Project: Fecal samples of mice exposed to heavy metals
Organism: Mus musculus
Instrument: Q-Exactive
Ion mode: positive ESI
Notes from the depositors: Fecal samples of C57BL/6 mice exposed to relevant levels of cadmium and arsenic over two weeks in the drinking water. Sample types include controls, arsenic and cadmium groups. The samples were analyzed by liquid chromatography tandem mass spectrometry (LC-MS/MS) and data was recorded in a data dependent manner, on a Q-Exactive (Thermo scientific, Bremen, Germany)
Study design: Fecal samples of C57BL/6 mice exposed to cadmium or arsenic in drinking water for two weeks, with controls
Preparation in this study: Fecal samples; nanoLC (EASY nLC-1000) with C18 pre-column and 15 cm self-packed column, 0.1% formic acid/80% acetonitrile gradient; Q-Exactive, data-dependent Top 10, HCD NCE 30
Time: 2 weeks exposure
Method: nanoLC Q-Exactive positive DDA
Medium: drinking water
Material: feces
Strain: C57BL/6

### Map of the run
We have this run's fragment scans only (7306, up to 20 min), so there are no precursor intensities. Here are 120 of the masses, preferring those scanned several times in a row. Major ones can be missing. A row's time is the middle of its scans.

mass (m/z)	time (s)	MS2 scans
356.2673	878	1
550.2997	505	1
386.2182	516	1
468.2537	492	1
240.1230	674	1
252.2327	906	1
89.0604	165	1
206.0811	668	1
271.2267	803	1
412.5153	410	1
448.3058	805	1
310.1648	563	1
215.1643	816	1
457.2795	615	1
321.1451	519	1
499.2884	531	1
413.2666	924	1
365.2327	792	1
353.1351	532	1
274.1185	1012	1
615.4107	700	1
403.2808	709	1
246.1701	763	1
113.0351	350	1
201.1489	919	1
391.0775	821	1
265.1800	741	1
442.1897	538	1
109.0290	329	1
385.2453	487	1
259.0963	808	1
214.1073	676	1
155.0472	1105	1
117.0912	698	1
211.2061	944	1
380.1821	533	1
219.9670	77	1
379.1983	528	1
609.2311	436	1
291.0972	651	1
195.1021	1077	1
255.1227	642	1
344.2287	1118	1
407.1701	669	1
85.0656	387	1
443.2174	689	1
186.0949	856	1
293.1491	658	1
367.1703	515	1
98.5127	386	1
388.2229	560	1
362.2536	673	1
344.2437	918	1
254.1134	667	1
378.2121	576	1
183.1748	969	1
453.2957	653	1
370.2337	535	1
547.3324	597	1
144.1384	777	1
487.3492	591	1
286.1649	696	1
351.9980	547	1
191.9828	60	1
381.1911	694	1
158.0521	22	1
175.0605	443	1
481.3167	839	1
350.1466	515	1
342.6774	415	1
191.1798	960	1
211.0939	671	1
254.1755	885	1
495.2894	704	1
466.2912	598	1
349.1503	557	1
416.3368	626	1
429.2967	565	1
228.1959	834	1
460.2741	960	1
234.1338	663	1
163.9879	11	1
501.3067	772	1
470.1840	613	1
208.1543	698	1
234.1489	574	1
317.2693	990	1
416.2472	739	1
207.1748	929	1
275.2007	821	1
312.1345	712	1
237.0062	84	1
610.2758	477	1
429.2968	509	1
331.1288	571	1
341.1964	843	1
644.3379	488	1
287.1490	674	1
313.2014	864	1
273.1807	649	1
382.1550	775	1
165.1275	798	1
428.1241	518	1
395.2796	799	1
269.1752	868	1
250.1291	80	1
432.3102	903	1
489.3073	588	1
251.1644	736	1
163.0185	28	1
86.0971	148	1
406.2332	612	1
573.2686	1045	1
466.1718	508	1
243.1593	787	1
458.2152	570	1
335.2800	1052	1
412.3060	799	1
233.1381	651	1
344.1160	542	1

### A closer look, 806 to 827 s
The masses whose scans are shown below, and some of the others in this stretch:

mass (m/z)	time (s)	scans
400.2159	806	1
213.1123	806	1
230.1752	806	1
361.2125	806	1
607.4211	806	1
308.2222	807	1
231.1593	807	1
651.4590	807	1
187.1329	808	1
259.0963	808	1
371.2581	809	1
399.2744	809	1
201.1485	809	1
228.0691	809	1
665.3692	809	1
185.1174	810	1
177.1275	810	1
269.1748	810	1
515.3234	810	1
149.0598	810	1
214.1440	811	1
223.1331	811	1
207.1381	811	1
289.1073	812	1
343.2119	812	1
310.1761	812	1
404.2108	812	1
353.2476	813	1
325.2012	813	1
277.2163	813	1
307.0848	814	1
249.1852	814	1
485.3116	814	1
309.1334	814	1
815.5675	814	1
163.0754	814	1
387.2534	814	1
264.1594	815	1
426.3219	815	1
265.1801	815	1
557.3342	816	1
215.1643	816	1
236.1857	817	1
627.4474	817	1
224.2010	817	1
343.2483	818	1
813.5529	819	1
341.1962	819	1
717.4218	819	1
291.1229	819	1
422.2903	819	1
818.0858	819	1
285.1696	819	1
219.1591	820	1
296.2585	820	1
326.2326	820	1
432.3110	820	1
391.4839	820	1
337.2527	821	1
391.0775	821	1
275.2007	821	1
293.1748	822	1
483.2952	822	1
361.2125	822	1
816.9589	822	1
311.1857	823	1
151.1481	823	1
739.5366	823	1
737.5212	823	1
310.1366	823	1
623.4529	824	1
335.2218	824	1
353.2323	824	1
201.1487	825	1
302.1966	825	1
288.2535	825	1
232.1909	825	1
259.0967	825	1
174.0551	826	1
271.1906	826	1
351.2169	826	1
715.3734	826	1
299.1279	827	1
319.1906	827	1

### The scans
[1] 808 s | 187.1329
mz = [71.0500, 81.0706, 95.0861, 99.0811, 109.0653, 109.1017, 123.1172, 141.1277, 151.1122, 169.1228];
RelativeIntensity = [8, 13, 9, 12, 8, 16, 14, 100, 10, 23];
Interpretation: Level 3: related to the [M+H-H2O]+ ion of Sebacic acid, O=C(O)CCCCCCCCC(=O)O, with +H2 (+2.0157 Da). Ion formula C10H19O3+. Treat the relationship as a lead only.
Fragment ions:
- 169.1228 = C10H17O2+ (H2O lost)
- 151.1122 = C10H15O+ (2 H2O lost)
- 141.1277 = C9H17O+ (CH2O2 lost)
- 123.1172 = C9H15+ (CH2O2 + H2O lost)
- 109.1017 = C8H13+ (C2H6O3 lost)
- 99.0811 = C6H11O+ (C4H8O2 lost)
- 95.0861 = C7H11+ (C3H8O3 lost)
- 81.0706 = C6H9+

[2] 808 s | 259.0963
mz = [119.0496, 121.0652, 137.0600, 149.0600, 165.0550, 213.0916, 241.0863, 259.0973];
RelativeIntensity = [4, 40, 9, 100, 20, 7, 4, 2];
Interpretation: Ion formula C15H15O4+; adduct and structure open. Estimated probability 1.00.
Fragment ions:
- 259.0973 = C15H15O4+ (precursor)
- 213.0916 = C14H13O2+ (CH2O2 lost)
- 165.0550 = C9H9O3+ (C6H6O lost)
- 149.0600 = C9H9O2+
- 137.0600 = C8H9O2+
- 121.0652 = C8H9O+

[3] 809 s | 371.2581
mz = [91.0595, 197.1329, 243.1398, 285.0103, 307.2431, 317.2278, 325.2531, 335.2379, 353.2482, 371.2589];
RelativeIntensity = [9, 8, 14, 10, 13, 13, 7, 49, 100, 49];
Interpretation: Level 3: related to the [M+H-H2O]+ ion of Deoxycholic acid, CC(CCC(=O)O)C1CCC2C3CCC4CC(O)CCC4(C)C3CC(O)C12C, with -H4 (-4.0313 Da). Ion formula C24H35O3+. Treat the relationship as a lead only.
Fragment ions:
- 371.2589 = C24H35O3+ (precursor)
- 353.2482 = C24H33O2+ (H2O lost)
- 335.2379 = C24H31O+ (2 H2O lost)
- 317.2278 = C24H29+ (3 H2O lost)
- 307.2431 = C23H31+ (CH2O2 + H2O lost)
- 243.1398 = C16H19O2+
- 197.1329 = C15H17+

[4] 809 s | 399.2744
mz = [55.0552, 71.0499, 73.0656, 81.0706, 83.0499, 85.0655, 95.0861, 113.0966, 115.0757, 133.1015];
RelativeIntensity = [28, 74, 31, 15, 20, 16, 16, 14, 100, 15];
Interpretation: Likely formula C22H38O6 ([M+H]+, ion C22H39O6+). Estimated probability 0.86.
Fragment ions:
- 133.1015 = C10H13+
- 115.0757 = C6H11O2+
- 113.0966 = C7H13O+
- 95.0861 = C7H11+
- 85.0655 = C5H9O+
- 83.0499 = C5H7O+
- 81.0706 = C6H9+
- 73.0656 = C4H9O+
- 71.0499 = C4H7O+
- 55.0552 = C4H7+

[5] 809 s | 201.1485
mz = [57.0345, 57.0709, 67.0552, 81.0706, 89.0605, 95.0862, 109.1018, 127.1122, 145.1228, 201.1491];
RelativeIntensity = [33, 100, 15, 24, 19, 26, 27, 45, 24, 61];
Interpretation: Ion formula C11H21O3+; adduct and structure open. Estimated probability 1.00.
Fragment ions:
- 201.1491 = C11H21O3+ (precursor)
- 145.1228 = C8H17O2+ (C3H4O lost)
- 127.1122 = C8H15O+ (C3H6O2 lost)
- 109.1018 = C8H13+ (C3H8O3 lost)
- 95.0862 = C7H11+
- 81.0706 = C6H9+
- 67.0552 = C5H7+
- 57.0709 = C4H9+
- 57.0345 = C3H5O+

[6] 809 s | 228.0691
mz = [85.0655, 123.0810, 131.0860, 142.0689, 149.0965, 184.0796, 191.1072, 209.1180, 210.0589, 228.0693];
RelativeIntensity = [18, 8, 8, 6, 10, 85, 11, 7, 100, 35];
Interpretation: Likely formula C10H13NO3S ([M+H]+, ion C10H14NO3S+). Estimated probability 0.81.
Fragment ions:
- 228.0693 = C10H14NO3S+ (precursor)
- 210.0589 = C10H12NO2S+ (H2O lost)
- 184.0796 = C9H14NOS+ (CO2 lost)
- 149.0965 = C10H13O+ (HNO2S lost)
- 142.0689 = C7H12NS+ (C3H2O3 lost)
- 131.0860 = C10H11+ (H3NO3S lost)
- 123.0810 = C8H11O+
- 85.0655 = C5H9O+

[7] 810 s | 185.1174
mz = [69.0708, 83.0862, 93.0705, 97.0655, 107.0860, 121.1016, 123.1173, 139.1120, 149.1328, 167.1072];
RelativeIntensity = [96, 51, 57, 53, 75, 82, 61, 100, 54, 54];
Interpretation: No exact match. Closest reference: FA 13:1;O2 ([M+H-H2O]+ 227.1642), shifted by -42.0470 (-C3H6). That gives C10H17O3+. The link is tentative.
Fragment ions:
- 139.1120 = C9H15O+ (CH2O2 lost)
- 123.1173 = C9H15+ (CH2O3 lost)
- 121.1016 = C9H13+ (CH2O2 + H2O lost)
- 107.0860 = C8H11+ (C2H6O3 lost)
- 97.0655 = C6H9O+ (C4H8O2 lost)
- 93.0705 = C7H9+ (C3H8O3 lost)
- 83.0862 = C6H11+
- 69.0708 = C5H9+

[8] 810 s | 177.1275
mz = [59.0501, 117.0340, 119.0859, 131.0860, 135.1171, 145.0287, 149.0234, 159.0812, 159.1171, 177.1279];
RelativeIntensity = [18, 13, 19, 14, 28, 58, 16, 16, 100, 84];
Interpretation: Ion formula C12H17O+; adduct and structure open. Estimated probability 1.00.
Fragment ions:
- 177.1279 = C12H17O+ (precursor)
- 159.1171 = C12H15+ (H2O lost)
- 135.1171 = C10H15+ (C2H2O lost)
- 131.0860 = C10H11+ (C2H6O lost)
- 119.0859 = C9H11+ (C3H6O lost)
- 59.0501 = C3H7O+

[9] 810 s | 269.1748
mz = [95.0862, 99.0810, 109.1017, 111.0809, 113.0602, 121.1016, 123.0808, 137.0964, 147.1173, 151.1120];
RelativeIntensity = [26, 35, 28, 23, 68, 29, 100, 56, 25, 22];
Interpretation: Ion formula C15H25O4+; adduct and structure open. Estimated probability 1.00.
Fragment ions:
- 151.1120 = C10H15O+
- 147.1173 = C11H15+
- 137.0964 = C9H13O+
- 123.0808 = C8H11O+
- 121.1016 = C9H13+
- 113.0602 = C6H9O2+
- 111.0809 = C7H11O+
- 109.1017 = C8H13+
- 99.0810 = C6H11O+
- 95.0862 = C7H11+

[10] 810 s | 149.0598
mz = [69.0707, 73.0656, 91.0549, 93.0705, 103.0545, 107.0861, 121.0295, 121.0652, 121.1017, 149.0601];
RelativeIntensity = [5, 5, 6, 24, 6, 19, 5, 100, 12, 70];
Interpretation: Ion formula C9H9O2+; adduct and structure open. May be an in-source fragment. Estimated probability 1.00.
Fragment ions:
- 149.0601 = C9H9O2+ (precursor)
- 121.0652 = C8H9O+ (CO lost)
- 121.0295 = C7H5O2+ (C2H4 lost)
- 103.0545 = C8H7+ (CH2O2 lost)
- 93.0705 = C7H9+ (C2O2 lost)
- 91.0549 = C7H7+ (C2H2O2 lost)

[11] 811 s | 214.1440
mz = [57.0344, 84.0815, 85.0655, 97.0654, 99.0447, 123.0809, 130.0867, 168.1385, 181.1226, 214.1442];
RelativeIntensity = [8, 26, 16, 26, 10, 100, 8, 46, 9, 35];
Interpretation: Likely formula C11H19NO3 ([M+H]+, ion C11H20NO3+). Estimated probability 0.82.
Fragment ions:
- 214.1442 = C11H20NO3+ (precursor)
- 168.1385 = C10H18NO+ (CH2O2 lost)
- 130.0867 = C6H12NO2+ (C5H8O lost)
- 123.0809 = C8H11O+ (C3H9NO2 lost)
- 99.0447 = C5H7O2+
- 97.0654 = C6H9O+
- 85.0655 = C5H9O+
- 84.0815 = C5H10N+
- 57.0344 = C3H5O+

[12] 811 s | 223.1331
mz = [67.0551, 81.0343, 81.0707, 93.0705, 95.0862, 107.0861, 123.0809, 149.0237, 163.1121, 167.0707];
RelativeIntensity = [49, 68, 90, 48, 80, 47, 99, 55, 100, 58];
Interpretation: Ion formula C13H19O3+; adduct and structure open. Estimated probability 0.99.
Fragment ions:
- 167.0707 = C9H11O3+ (C4H8 lost)
- 163.1121 = C11H15O+ (C2H4O2 lost)
- 123.0809 = C8H11O+
- 107.0861 = C8H11+
- 95.0862 = C7H11+
- 93.0705 = C7H9+
- 81.0707 = C6H9+
- 81.0343 = C5H5O+
- 67.0551 = C5H7+

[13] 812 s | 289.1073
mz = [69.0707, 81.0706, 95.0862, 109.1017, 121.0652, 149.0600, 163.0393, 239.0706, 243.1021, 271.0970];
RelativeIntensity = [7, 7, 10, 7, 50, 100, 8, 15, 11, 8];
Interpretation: Likely formula C16H16O5 ([M+H]+, ion C16H17O5+). Estimated probability 0.95.
Fragment ions:
- 271.0970 = C16H15O4+ (H2O lost)
- 243.1021 = C15H15O3+ (CH2O2 lost)
- 239.0706 = C15H11O3+
- 163.0393 = C9H7O3+
- 149.0600 = C9H9O2+
- 121.0652 = C8H9O+
- 109.1017 = C8H13+
- 95.0862 = C7H11+
- 81.0706 = C6H9+
- 69.0707 = C5H9+

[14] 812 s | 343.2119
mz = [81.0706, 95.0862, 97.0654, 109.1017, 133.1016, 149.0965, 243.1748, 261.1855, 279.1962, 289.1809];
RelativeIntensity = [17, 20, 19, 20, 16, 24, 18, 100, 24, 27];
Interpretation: Likely formula C18H30O6 ([M+H]+, ion C18H31O6+). Estimated probability 0.94.
Fragment ions:
- 289.1809 = C18H25O3+ (3 H2O lost)
- 279.1962 = C17H27O3+ (CH2O2 + H2O lost)
- 261.1855 = C17H25O2+
- 243.1748 = C17H23O+
- 149.0965 = C10H13O+
- 133.1016 = C10H13+
- 109.1017 = C8H13+
- 97.0654 = C6H9O+
- 95.0862 = C7H11+
- 81.0706 = C6H9+

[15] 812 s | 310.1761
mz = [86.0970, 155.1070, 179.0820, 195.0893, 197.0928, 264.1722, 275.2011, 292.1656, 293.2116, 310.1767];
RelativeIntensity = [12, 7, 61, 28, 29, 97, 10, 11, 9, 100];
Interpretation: Likely formula C15H23N3O4 ([M+H]+, ion C15H24N3O4+). Estimated probability 0.72.
Fragment ions:
- 310.1767 = C15H24N3O4+ (precursor)
- 292.1656 = C15H22N3O3+ (H2O lost)
- 264.1722 = C14H22N3O2+ (CH2O2 lost)
- 197.0928 = C9H13N2O3+
- 195.0893 = C10H13NO3+•
- 179.0820 = C9H11N2O2+
- 155.1070 = C9H15O2+
- 86.0970 = C5H12N+

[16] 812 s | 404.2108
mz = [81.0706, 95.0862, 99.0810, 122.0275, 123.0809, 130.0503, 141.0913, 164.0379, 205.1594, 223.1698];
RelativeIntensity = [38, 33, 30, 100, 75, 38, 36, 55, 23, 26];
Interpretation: Likely formula C19H33NO6S ([M+H]+, ion C19H34NO6S+). Estimated probability 0.84.
Fragment ions:
- 223.1698 = C14H23O2+
- 205.1594 = C14H21O+
- 164.0379 = C5H10NO3S+
- 141.0913 = C8H13O2+
- 130.0503 = C5H8NO3+
- 123.0809 = C8H11O+
- 122.0275 = C3H8NO2S+
- 99.0810 = C6H11O+
- 95.0862 = C7H11+
- 81.0706 = C6H9+

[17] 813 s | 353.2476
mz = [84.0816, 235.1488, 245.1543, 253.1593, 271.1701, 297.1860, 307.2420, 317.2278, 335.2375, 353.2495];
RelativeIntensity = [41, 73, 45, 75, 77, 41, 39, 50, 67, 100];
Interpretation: Losses from the precursor: H2O to 335.2375, 2 H2O to 317.2278, CH2O2 to 307.2420, C4H8 to 297.1860. Low-mass fragments fit 84.0816 C5H10N+. No confident formula. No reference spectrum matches.

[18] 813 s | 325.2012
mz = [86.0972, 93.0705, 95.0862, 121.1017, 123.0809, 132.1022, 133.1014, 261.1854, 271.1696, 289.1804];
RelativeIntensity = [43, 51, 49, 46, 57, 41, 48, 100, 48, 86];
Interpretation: Losses from the precursor: 2 H2O to 289.1804, 3 H2O to 271.1696, CH2O2 + H2O to 261.1854. Low-mass fragments fit 133.1014 C10H13+, 121.1017 C9H13+, 95.0862 C7H11+, 93.0705 C7H9+, 86.0972 C5H12N+. No confident formula. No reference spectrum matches.

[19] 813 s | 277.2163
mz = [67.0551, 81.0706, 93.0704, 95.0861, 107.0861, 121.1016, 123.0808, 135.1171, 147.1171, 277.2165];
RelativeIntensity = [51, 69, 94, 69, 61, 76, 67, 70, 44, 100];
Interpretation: Ion formula C18H29O2+; adduct and structure open. Estimated probability 1.00.
Fragment ions:
- 277.2165 = C18H29O2+ (precursor)
- 147.1171 = C11H15+
- 135.1171 = C10H15+
- 123.0808 = C8H11O+
- 121.1016 = C9H13+
- 107.0861 = C8H11+
- 95.0861 = C7H11+
- 93.0704 = C7H9+
- 81.0706 = C6H9+
- 67.0551 = C5H7+

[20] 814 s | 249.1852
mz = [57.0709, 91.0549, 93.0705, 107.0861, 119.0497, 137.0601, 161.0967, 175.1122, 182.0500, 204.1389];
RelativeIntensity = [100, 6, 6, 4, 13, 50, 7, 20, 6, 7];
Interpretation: Ion formula C16H25O2+; adduct and structure open. Estimated probability 0.99.
Fragment ions:
- 175.1122 = C12H15O+ (C4H10O lost)
- 161.0967 = C11H13O+ (C5H12O lost)
- 137.0601 = C8H9O2+
- 119.0497 = C8H7O+
- 107.0861 = C8H11+
- 93.0705 = C7H9+
- 91.0549 = C7H7+
- 57.0709 = C4H9+

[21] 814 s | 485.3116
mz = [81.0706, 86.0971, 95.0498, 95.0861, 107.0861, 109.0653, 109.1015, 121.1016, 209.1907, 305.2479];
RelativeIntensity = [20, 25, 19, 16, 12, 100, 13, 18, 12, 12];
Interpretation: Losses from the precursor: C6H12O6 to 305.2479. Low-mass fragments fit 121.1016 C9H13+, 109.1015 C8H13+, 107.0861 C8H11+, 95.0861 C7H11+, 95.0498 C6H7O+, 86.0971 C5H12N+, 81.0706 C6H9+. No confident formula. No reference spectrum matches.

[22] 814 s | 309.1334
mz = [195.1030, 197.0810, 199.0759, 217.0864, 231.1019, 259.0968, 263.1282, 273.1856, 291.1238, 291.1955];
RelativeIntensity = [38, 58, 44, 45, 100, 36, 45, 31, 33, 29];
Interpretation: Likely formula C16H20O6 ([M+H]+, ion C16H21O6+). Estimated probability 0.81.
Fragment ions:
- 291.1238 = C16H19O5+ (H2O lost)
- 263.1282 = C15H19O4+ (CH2O2 lost)
- 259.0968 = C15H15O4+
- 231.1019 = C14H15O3+ (C2H6O3 lost)
- 217.0864 = C13H13O3+ (C3H8O3 lost)
- 199.0759 = C13H11O2+
- 197.0810 = C10H13O4+
- 195.1030 = C11H15O3+
Ranked candidates for C16H20O6 [M+H]+:
- 10% COC1=C(OC)C(=O)C(CC=C(C)CCC(=O)O)=C(C)C1=O
- 7% COC1=C(OC)C(=O)C(CCC2(C)CCC(=O)O2)=C(C)C1=O
- 5% COCC12C(=O)C(OC)=CC(=O)C1CC=C(C)C2CC(=O)O
- 78% other

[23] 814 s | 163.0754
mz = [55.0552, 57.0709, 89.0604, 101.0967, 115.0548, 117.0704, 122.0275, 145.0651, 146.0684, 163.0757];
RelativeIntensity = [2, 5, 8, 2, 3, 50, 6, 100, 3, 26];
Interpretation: Likely formula C10H10O2 ([M+H]+, ion C10H11O2+). Estimated probability 0.97.
Fragment ions:
- 163.0757 = C10H11O2+ (precursor)
- 145.0651 = C10H9O+ (H2O lost)
- 117.0704 = C9H9+ (CH2O2 lost)

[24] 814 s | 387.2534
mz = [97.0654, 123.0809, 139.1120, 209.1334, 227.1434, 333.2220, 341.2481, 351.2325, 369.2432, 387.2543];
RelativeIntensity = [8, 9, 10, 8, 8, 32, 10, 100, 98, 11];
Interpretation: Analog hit: 12-Ketolithocholic acid | CC(CCC(=O)O)C1CCC2C3CCC4CC(O)CCC4(C)C3CC(=O)C12C | [M+H-H2O]+ | delta +13.9793 | +O -H2. Ion formula C24H35O4+. The scaffold is a hypothesis.
Fragment ions:
- 387.2543 = C24H35O4+ (precursor)
- 369.2432 = C24H33O3+ (H2O lost)
- 351.2325 = C24H31O2+ (2 H2O lost)
- 341.2481 = C23H33O2+ (CH2O2 lost)
- 333.2220 = C24H29O+ (3 H2O lost)
- 227.1434 = C16H19O+
- 123.0809 = C8H11O+

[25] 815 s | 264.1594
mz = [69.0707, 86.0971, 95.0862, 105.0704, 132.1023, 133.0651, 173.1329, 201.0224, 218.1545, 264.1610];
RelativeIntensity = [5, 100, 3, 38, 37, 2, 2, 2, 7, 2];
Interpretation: Ion formula C15H22NO3+; adduct and structure open. Estimated probability 1.00.
Fragment ions:
- 264.1610 = C15H22NO3+ (precursor)
- 218.1545 = C14H20NO+ (CH2O2 lost)
- 132.1023 = C6H14NO2+
- 105.0704 = C8H9+
- 86.0971 = C5H12N+
- 69.0707 = C5H9+

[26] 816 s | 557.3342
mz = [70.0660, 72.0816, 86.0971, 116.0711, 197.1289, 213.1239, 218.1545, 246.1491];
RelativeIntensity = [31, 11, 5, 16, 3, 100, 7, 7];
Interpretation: Ion formula C30H45N4O6+; adduct and structure open. Estimated probability 0.93.
Fragment ions:
- 246.1491 = C15H20NO2+
- 218.1545 = C14H20NO+
- 213.1239 = C10H17N2O3+
- 116.0711 = C5H10NO2+
- 86.0971 = C5H12N+
- 72.0816 = C4H10N+
- 70.0660 = C4H8N+

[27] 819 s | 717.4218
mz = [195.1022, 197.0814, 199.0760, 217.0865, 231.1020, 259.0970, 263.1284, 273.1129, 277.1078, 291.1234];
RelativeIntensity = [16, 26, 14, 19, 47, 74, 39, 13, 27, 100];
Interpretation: Tentative formulas, best first: C40H61O11+, score 0.50. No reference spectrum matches.

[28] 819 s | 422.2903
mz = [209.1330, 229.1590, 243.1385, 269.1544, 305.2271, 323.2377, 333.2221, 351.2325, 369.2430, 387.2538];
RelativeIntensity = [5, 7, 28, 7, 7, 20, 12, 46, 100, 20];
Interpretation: [M+NH4]+ of C24H36O5; a weak lead is 3a-7,12-diketo-cholanic-acid, CC(CCC(=O)O)C1CCC2C3C(=O)CC4CC(O)CCC4(C)C3CC(=O)C12C or something close to it. Estimated probability 0.62. Likely class: Steroids and steroid derivatives.
Fragment ions:
- 387.2538 = C24H35O4+ (H2O + NH3 lost)
- 369.2430 = C24H33O3+ (2 H2O + NH3 lost)
- 351.2325 = C24H31O2+
- 333.2221 = C24H29O+
- 323.2377 = C23H31O+
- 305.2271 = C23H29+
- 229.1590 = C16H21O+
- 209.1330 = C16H17+
Ranked candidates for C24H36O5 [M+NH4]+:
- 33% 3a-7,12-diketo-cholanic-acid, CC(CCC(=O)O)C1CCC2C3C(=O)CC4CC(O)CCC4(C)C3CC(=O)C12C
- 5% 3alpha-Hydroxy-1,7-dioxo-5beta-cholan-24-oic Acid, CC(CCC(=O)O)C1CCC2C3C(=O)CC4CC(O)CC(=O)C4(C)C3CCC12C
- 3% CC(CCC(=O)O)C1CCC2C3CC(=O)C4CC(=O)CCC4(C)C3CC(O)C12C
- 59% other

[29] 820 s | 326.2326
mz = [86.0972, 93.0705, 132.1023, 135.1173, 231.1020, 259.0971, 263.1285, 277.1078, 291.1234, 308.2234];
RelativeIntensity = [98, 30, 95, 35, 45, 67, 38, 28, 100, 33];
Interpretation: Likely formula C18H31NO4 ([M+H]+, ion C18H32NO4+). Estimated probability 0.75.
Fragment ions:
- 308.2234 = C18H30NO3+ (H2O lost)
- 135.1173 = C10H15+
- 132.1023 = C6H14NO2+
- 93.0705 = C7H9+
- 86.0972 = C5H12N+

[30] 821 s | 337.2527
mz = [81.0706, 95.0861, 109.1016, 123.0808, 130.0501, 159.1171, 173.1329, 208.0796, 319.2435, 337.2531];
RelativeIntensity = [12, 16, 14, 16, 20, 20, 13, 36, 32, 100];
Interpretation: Tentative composition C24H33O+. A better scan would help confirm this. Estimated probability 0.89.
Fragment ions:
- 337.2531 = C24H33O+ (precursor)
- 319.2435 = C24H31+ (H2O lost)
- 173.1329 = C13H17+
- 159.1171 = C12H15+
- 123.0808 = C8H11O+
- 109.1016 = C8H13+
- 95.0861 = C7H11+
- 81.0706 = C6H9+

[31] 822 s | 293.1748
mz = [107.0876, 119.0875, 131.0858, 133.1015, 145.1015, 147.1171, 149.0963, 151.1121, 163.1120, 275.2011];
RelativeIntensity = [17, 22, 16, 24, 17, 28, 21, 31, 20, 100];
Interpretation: Tentative composition C17H25O4+. A better scan would help confirm this. Some main peaks are unassigned, so the spectrum may be mixed.

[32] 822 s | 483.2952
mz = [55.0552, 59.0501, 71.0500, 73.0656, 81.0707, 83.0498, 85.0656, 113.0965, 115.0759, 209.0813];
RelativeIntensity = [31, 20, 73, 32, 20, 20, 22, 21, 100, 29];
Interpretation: Tentative formulas, best first: C26H43O8+, score 0.64. If C26H43O8+: assigned ions: 209.0813 C11H13O4+, 115.0759 C6H11O2+, 113.0965 C7H13O+, 85.0656 C5H9O+, 83.0498 C5H7O+, 81.0707 C6H9+, 73.0656 C4H9O+, 71.0500 C4H7O+, 59.0501 C3H7O+, 55.0552 C4H7+. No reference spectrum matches.

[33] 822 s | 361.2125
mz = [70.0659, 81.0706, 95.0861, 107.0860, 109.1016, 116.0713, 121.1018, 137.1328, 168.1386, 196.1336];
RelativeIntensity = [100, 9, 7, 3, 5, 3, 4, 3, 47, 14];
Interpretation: [M+H]+ of C20H28N2O4; a weak lead is CC(C)(C)CC(=O)N1CCCC1C(=O)NC(Cc1ccccc1)C(=O)O or something close to it. Estimated probability 0.51.
Fragment ions:
- 196.1336 = C11H18NO2+
- 168.1386 = C10H18NO+
- 109.1016 = C8H13+
- 95.0861 = C7H11+
- 81.0706 = C6H9+
- 70.0659 = C4H8N+

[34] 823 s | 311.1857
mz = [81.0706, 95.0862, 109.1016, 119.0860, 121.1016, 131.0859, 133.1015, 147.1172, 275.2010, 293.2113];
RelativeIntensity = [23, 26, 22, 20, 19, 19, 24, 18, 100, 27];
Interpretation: Tentative composition C17H27O5+. A better scan would help confirm this. Estimated probability 0.83.
Fragment ions:
- 147.1172 = C11H15+
- 133.1015 = C10H13+
- 131.0859 = C10H11+
- 121.1016 = C9H13+
- 119.0860 = C9H11+
- 109.1016 = C8H13+
- 95.0862 = C7H11+
- 81.0706 = C6H9+
Ranked candidates for C17H26O5 [M+H]+:
- 18% Botrydial, CC(=O)OC1CC(C)C(C=O)C2(O)C1C(C)(C)CC2(C)C=O
- 3% 10-dehydroxy dihydrobotrydialone, CC(=O)OC1CC(C)C2COC(=O)C3(C)CC(C)(C)C1C23O
- 79% other

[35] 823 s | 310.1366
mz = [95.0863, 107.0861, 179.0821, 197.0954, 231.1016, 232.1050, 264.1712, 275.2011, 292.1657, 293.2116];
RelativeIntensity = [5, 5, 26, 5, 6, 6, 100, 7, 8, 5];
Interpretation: Low-mass fragments fit 107.0861 C8H11+, 95.0863 C7H11+. No confident formula. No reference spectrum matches.

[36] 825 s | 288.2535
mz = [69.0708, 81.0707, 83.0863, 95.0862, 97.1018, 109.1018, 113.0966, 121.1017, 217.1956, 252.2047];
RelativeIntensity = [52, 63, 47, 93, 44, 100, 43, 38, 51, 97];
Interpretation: Likely formula C16H30O3 ([M+NH4]+, ion C16H34NO3+). Estimated probability 0.74.
Fragment ions:
- 217.1956 = C16H25+
- 121.1017 = C9H13+
- 113.0966 = C7H13O+
- 109.1018 = C8H13+
- 97.1018 = C7H13+
- 95.0862 = C7H11+
- 83.0863 = C6H11+
- 81.0707 = C6H9+
- 69.0708 = C5H9+

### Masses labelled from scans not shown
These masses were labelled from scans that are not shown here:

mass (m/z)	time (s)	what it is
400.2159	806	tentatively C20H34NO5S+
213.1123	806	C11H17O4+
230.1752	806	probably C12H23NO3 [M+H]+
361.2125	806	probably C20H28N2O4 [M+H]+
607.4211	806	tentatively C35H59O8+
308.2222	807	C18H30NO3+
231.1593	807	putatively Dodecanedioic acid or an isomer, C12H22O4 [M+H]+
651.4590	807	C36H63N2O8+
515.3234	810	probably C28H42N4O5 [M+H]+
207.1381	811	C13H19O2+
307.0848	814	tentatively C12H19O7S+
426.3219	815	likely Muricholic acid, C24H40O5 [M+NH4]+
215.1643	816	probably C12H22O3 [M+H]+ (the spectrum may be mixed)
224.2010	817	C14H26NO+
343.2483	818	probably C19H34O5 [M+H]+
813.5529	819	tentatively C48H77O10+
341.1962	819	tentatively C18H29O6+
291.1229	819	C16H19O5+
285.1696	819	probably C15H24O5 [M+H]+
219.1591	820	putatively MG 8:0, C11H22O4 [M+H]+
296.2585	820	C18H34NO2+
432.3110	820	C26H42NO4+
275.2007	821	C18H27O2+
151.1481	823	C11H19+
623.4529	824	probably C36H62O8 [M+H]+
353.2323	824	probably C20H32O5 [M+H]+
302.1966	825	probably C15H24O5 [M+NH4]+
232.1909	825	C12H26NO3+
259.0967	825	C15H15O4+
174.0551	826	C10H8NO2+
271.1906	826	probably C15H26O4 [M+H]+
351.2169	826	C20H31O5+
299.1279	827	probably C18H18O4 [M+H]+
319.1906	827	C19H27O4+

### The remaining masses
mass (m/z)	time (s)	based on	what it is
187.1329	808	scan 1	C10H19O3+
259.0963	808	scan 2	C15H15O4+
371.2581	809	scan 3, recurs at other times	C24H35O3+ (perhaps background, or a peak's tail)
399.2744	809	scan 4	probably C22H38O6 [M+H]+
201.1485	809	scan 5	C11H21O3+
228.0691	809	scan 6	probably C10H13NO3S [M+H]+
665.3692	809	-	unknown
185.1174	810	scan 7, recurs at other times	C10H17O3+ (perhaps background, or a peak's tail)
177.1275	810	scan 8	C12H17O+
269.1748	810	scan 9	C15H25O4+
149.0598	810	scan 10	C9H9O2+
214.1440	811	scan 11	probably C11H19NO3 [M+H]+
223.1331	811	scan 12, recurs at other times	C13H19O3+ (perhaps background, or a peak's tail)
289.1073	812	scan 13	probably C16H16O5 [M+H]+
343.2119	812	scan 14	probably C18H30O6 [M+H]+
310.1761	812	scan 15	probably C15H23N3O4 [M+H]+
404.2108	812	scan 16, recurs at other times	probably C19H33NO6S [M+H]+ (perhaps background, or a peak's tail)
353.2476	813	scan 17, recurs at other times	unknown (perhaps background, or a peak's tail)
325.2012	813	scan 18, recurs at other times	unknown (perhaps background, or a peak's tail)
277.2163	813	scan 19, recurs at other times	C18H29O2+ (perhaps background, or a peak's tail)
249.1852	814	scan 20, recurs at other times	C16H25O2+ (perhaps background, or a peak's tail)
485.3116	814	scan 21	unknown
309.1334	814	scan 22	probably C16H20O6 [M+H]+
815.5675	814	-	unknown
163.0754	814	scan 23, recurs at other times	probably C10H10O2 [M+H]+ (perhaps background, or a peak's tail)
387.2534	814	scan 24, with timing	probably [M+H-H2O]+ of the molecule that gives 422.2903 (tentatively 3a-7,12-diketo-cholanic-acid or an isomer)
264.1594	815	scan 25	C15H22NO3+
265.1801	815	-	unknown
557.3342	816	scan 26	C30H45N4O6+
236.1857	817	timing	probably [M+NH4]+ of the molecule that gives 219.1591 (putatively MG 8:0)
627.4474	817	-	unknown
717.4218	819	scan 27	unknown
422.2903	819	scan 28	tentatively 3a-7,12-diketo-cholanic-acid or an isomer, C24H36O5 [M+NH4]+
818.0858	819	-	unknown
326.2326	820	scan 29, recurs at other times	probably C18H31NO4 [M+H]+ (perhaps background, or a peak's tail)
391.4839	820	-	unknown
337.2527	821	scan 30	tentatively C24H33O+
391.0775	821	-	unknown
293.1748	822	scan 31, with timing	tentatively C17H25O4+ (the spectrum may be mixed), though it may just be [M+Na]+ of the molecule that gives 271.1906 (C15H26O4)
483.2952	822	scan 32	unknown
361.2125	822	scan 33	tentatively CC(C)(C)CC(=O)N1CCCC1C(=O)NC(Cc1ccccc1)C(=O)O or an isomer, C20H28N2O4 [M+H]+
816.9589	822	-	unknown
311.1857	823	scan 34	tentatively C17H27O5+
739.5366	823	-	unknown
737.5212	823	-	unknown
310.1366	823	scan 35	unknown
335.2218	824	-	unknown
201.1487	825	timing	probably [M+H-H2O]+ of the molecule that gives 219.1591 (putatively MG 8:0)
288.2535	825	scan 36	probably C16H30O3 [M+NH4]+
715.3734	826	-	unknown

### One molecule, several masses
- At 819 s, 2 masses probably come from one molecule, tentatively 3a-7,12-diketo-cholanic-acid or an isomer (C24H36O5): 422.2903 [M+NH4]+ and 387.2534 [M+H-H2O]+.
- At 820 s, 3 masses probably come from one molecule, putatively MG 8:0 (C11H22O4): 219.1591 [M+H]+, 236.1857 [M+NH4]+ and 201.1487 [M+H-H2O]+.